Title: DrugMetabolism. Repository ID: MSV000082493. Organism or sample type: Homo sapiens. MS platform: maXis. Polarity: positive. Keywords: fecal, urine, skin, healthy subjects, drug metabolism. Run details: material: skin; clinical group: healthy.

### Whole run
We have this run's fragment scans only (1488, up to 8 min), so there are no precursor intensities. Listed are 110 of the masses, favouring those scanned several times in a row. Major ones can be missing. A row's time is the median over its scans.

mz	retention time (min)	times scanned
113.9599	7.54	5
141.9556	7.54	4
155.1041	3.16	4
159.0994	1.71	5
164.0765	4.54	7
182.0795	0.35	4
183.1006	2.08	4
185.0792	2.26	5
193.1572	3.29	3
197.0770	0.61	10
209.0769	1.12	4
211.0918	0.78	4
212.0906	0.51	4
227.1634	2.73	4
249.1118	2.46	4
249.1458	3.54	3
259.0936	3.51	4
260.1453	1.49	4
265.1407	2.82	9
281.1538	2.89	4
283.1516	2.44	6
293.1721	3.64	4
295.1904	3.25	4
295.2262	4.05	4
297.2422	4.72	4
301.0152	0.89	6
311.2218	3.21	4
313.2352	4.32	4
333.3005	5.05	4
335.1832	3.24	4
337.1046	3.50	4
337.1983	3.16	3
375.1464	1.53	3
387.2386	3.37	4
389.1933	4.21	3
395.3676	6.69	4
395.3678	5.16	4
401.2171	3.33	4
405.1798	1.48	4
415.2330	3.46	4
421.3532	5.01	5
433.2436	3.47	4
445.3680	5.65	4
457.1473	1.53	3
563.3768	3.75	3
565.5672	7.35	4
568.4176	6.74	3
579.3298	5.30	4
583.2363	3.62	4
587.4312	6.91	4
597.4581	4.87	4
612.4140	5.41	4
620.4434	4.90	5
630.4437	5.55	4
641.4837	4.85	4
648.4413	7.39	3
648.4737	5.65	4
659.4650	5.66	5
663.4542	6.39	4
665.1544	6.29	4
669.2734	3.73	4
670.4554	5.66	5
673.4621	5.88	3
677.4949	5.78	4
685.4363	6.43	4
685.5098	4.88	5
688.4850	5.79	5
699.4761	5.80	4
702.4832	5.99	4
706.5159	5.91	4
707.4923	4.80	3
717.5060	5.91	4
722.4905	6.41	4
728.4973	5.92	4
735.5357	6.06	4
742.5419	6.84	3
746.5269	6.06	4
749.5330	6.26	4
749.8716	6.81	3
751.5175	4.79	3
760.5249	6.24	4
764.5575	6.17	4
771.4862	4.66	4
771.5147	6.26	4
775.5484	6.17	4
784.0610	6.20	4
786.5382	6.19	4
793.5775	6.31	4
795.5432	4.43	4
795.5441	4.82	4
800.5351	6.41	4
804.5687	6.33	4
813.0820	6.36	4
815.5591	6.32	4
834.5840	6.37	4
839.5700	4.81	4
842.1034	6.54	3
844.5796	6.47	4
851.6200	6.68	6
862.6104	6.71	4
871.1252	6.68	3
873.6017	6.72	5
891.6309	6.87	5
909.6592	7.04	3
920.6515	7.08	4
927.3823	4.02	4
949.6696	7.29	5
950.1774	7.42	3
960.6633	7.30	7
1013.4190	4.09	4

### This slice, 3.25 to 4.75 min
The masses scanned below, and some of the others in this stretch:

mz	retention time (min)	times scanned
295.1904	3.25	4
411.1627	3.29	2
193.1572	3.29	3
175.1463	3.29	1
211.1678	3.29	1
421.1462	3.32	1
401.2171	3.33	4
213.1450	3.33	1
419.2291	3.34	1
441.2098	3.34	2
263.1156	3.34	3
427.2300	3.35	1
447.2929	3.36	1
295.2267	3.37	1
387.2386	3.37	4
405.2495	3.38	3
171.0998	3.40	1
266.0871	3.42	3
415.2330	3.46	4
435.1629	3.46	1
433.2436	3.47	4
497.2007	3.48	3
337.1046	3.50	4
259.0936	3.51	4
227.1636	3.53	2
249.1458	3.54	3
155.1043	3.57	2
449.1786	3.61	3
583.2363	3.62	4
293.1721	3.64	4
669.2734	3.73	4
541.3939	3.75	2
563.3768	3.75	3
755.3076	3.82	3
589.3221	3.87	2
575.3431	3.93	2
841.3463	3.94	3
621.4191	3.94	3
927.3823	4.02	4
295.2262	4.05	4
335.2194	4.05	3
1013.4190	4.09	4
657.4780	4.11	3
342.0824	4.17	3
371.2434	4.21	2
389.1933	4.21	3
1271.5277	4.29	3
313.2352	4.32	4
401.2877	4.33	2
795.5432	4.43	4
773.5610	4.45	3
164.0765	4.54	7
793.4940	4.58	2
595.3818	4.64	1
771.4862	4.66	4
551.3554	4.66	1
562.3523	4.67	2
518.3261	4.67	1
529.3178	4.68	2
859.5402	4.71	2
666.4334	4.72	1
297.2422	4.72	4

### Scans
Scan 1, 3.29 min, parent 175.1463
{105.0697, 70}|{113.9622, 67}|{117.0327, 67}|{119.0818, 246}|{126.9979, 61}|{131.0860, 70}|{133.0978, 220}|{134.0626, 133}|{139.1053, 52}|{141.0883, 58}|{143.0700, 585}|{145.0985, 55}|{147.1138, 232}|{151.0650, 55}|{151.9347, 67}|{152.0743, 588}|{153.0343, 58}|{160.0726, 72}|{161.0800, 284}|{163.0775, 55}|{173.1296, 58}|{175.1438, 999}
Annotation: Neutral losses: C2H4 to 147.1138, C3H6 to 133.0978. Small ions: 105.0697 C8H9+. No confident formula. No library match.

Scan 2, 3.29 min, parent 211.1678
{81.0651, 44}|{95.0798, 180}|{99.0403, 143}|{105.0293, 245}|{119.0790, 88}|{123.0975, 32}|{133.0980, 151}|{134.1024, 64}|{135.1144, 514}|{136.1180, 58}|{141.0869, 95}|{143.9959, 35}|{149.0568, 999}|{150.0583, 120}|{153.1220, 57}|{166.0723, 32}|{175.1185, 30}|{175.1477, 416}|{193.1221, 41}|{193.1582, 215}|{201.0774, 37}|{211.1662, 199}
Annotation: Composition C13H23O2+; not identified further. A better scan would help confirm this. Some main peaks are unassigned, so the spectrum may be mixed.

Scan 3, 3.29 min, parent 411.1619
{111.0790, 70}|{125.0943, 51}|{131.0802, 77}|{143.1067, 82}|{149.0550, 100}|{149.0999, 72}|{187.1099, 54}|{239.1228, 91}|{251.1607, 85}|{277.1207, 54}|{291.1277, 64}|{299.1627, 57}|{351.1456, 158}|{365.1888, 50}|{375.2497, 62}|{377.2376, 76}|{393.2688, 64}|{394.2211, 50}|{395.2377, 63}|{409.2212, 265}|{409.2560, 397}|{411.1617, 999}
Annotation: Ion formula probably C18H28NaO9+. A better scan would help confirm this.

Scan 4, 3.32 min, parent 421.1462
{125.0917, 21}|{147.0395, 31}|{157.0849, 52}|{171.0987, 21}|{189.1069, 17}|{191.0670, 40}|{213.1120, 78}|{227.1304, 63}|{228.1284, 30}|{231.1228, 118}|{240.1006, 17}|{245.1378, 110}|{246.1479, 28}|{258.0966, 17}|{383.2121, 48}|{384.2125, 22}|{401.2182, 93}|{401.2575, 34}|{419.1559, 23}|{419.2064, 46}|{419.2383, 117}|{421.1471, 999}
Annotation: Composition C19H26NaO9+; not identified further. This ion alone may not settle the call.

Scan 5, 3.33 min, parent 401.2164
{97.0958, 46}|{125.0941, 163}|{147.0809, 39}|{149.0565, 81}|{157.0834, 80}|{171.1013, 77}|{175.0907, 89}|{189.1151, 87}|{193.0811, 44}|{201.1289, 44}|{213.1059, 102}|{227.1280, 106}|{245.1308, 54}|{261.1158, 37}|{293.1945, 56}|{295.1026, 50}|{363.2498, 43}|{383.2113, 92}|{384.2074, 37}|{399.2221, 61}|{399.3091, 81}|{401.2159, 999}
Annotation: Ion formula probably C20H33O8+. This ion alone may not settle the call.

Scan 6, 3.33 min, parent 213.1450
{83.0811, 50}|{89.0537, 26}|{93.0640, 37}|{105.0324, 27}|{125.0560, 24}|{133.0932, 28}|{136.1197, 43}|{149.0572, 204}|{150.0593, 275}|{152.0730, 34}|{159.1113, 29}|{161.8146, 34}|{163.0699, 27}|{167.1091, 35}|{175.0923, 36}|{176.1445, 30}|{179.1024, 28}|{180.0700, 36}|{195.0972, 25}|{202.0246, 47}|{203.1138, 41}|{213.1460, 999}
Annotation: Neutral losses: 3 H2O to 159.1113. No confident formula. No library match.

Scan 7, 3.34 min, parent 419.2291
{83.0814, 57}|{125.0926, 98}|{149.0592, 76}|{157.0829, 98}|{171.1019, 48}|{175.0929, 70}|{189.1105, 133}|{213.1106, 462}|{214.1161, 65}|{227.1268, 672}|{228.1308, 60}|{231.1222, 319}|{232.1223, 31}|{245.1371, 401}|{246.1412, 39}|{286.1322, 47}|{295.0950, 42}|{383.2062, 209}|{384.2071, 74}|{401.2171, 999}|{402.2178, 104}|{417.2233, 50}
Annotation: Neutral losses: H2O to 401.2171, 2 H2O to 383.2062. Ion formula probably C20H35O9+.

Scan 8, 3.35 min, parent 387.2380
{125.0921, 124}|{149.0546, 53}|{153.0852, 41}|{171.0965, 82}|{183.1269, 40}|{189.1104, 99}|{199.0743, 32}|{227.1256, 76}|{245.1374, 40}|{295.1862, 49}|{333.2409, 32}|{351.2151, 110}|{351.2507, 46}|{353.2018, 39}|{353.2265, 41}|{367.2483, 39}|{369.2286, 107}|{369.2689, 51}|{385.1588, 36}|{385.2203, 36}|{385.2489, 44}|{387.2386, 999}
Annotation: Neutral losses: H2O to 369.2286, 2 H2O to 351.2151. Composition C20H35O7+; not identified further. This ion alone may not settle the call.

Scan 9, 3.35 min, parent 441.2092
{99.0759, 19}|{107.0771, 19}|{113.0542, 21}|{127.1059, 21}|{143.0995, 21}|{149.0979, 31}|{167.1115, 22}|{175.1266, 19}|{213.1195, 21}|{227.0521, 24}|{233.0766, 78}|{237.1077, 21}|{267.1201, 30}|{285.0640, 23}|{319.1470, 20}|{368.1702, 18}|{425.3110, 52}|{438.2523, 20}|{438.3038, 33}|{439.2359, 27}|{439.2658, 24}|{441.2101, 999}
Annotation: Composition C20H34NaO9+; not identified further. A better scan would help confirm this.

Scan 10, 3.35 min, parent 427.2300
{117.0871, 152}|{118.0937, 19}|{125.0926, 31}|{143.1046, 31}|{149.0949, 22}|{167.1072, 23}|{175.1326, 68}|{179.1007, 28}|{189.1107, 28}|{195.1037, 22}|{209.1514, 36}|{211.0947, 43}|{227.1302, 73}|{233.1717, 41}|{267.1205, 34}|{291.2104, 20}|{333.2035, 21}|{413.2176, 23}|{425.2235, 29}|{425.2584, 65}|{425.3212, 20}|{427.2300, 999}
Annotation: Composition C20H36NaO8+; not identified further. This ion alone may not settle the call.

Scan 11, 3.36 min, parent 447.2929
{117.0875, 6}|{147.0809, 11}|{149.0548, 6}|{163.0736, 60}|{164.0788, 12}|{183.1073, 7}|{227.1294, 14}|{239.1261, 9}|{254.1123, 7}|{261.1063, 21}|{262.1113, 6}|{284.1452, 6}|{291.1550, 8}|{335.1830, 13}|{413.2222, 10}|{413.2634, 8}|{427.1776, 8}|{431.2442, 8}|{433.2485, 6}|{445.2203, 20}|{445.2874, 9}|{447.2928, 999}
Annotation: Ion formula probably C21H44NaO8+. This ion alone may not settle the call.

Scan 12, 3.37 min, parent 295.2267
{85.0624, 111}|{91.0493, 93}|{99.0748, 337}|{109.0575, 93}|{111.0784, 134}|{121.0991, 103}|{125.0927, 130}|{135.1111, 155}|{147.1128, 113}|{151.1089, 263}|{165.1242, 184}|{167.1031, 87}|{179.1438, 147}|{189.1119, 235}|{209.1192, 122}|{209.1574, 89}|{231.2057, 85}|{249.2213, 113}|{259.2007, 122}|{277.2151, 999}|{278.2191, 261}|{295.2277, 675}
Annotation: Neutral losses: H2O to 277.2151, CH2O2 to 249.2213. Composition C18H31O3+; not identified further.

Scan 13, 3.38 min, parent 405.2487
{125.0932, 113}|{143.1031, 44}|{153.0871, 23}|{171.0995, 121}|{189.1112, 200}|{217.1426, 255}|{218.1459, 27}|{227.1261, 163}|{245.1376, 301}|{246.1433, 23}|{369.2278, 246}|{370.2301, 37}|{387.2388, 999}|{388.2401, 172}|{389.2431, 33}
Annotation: Neutral losses: H2O to 387.2388, 2 H2O to 369.2278. Ion formula probably C20H37O8+.

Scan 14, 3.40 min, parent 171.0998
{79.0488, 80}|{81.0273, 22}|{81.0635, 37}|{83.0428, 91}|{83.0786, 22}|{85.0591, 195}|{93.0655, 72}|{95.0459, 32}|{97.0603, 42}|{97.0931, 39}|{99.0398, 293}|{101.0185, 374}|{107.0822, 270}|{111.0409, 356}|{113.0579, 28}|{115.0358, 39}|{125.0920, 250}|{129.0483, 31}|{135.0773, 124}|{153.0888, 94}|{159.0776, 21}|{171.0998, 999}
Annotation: Neutral losses: H2O to 153.0888, 2 H2O to 135.0773, C4H8 to 115.0358, CH2O2 + H2O to 107.0822. Composition C9H15O3+; not identified further. A better scan would help confirm this. Some main peaks are unassigned, so the spectrum may be mixed.

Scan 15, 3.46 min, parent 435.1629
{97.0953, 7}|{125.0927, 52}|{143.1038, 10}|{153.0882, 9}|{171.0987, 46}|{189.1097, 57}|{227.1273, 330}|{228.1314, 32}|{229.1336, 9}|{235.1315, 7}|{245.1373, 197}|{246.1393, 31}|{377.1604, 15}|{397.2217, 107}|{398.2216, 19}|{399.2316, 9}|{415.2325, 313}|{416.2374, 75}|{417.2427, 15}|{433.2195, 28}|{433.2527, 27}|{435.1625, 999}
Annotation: Ion formula probably C20H28NaO9+. A better scan would help confirm this.

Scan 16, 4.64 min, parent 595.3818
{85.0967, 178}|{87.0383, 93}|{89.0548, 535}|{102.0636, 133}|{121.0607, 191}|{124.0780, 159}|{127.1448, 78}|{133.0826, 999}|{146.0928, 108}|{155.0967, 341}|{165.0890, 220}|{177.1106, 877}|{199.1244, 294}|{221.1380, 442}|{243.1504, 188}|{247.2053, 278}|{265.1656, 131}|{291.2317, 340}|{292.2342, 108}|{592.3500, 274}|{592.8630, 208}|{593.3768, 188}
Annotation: Ion C31H56NaO9+, likely [M+Na]+ of C31H56O9; structure open.

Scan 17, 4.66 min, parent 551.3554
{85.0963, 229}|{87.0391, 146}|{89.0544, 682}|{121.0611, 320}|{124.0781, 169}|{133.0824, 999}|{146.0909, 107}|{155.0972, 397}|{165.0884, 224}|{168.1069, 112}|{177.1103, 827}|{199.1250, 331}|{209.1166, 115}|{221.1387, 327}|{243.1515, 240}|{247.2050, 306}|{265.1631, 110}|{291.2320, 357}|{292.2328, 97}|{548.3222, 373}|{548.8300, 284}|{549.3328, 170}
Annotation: Ion formula probably C29H52NaO8+. This ion alone may not settle the call.

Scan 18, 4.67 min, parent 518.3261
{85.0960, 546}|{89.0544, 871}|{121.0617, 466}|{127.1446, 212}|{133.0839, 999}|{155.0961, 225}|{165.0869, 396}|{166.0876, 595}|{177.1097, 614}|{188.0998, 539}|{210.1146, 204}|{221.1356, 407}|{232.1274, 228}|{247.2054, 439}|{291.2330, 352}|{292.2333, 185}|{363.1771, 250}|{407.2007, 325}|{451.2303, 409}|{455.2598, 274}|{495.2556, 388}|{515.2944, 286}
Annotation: No confident formula. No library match.

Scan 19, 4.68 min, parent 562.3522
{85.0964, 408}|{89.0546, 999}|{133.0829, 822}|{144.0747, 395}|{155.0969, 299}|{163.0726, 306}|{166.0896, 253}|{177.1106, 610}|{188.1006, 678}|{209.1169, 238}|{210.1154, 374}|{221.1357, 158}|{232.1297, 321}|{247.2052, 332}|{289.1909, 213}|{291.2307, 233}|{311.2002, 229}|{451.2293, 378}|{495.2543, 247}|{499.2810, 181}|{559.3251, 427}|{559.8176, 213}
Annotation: Small ions: 144.0747 C5H10N3O2+. No confident formula. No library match.

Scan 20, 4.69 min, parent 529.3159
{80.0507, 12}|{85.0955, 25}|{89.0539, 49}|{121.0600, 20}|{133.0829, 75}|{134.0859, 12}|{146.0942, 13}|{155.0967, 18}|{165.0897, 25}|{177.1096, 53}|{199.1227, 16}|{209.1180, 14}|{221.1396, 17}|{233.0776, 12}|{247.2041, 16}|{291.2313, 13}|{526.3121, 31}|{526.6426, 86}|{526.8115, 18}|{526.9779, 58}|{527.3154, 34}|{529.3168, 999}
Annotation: Small ions: 80.0507 C5H6N+. No confident formula. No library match.

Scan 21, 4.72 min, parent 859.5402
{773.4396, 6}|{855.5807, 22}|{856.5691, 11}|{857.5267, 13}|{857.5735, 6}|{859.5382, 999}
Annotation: Ion formula probably C43H80NaO15+. A better scan would help confirm this.

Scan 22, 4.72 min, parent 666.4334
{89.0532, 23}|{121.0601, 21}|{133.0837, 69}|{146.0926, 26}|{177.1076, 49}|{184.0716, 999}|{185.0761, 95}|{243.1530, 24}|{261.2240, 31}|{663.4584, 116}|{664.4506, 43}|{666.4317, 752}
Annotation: Likely the lipid PC 25:1;O2 (C33H64NO10P, [M+H]+).

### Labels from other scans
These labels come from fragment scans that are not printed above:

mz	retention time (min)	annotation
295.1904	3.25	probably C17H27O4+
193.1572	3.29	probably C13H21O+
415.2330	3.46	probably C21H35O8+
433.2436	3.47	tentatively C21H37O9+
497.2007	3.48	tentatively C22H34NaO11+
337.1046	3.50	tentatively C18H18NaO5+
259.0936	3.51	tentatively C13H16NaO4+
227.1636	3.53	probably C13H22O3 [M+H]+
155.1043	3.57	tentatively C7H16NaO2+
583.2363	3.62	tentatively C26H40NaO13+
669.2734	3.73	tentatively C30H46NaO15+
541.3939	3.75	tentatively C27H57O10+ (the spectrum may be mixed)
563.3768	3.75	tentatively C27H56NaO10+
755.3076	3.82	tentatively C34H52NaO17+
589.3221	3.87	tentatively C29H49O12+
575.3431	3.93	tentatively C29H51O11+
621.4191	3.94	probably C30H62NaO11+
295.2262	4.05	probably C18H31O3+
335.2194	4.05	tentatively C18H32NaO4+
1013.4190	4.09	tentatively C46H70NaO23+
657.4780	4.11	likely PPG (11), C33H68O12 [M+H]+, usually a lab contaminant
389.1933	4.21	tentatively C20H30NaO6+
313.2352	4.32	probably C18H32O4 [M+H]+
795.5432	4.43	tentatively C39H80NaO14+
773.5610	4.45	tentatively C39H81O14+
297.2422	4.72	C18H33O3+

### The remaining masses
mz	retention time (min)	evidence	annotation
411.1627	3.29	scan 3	tentatively C18H28NaO9+
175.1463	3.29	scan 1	not assigned
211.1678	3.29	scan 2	probably C13H23O2+ (the spectrum may be mixed)
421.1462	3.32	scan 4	probably C19H26NaO9+
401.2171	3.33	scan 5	tentatively C20H33O8+
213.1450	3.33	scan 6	not assigned
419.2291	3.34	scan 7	tentatively C20H35O9+
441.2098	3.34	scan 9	probably C20H34NaO9+
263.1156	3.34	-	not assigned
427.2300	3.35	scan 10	probably C20H36NaO8+
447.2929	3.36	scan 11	tentatively C21H44NaO8+
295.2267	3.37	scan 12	probably C18H31O3+
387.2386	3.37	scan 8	probably C20H35O7+
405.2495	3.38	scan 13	tentatively C20H37O8+
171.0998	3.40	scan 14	probably C9H15O3+ (the spectrum may be mixed)
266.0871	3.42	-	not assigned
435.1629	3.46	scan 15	tentatively C20H28NaO9+
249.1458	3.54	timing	probably [M+Na]+ of the molecule that gives 227.1636 (C13H22O3)
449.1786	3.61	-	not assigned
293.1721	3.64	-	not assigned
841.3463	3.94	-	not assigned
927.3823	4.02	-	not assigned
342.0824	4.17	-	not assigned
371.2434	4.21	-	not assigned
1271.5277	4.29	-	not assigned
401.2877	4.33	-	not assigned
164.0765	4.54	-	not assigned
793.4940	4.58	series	likely a PEG-type polymer or detergent, in a series with steps of C2H4O
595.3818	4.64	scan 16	probably C31H56O9 [M+Na]+, in a PEG-type series, so probably a contaminant
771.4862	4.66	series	likely a PEG-type polymer or detergent, in a series with steps of C2H4O
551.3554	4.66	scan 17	tentatively C29H52NaO8+, in a PEG-type series, so probably a contaminant
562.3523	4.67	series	likely a PEG-type polymer or detergent, in a series with steps of C2H4O
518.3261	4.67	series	likely a PEG-type polymer or detergent, in a series with steps of C2H4O
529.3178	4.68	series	likely a PEG-type polymer or detergent, in a series with steps of C2H4O
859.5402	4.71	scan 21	tentatively C43H80NaO15+, in a PEG-type series, so probably a contaminant
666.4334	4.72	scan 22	likely PC 25:1;O2, C33H64NO10P [M+H]+

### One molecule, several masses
- At 3.53 min, 2 masses probably come from one molecule, C13H22O3: 227.1636 [M+H]+ and 249.1458 [M+Na]+.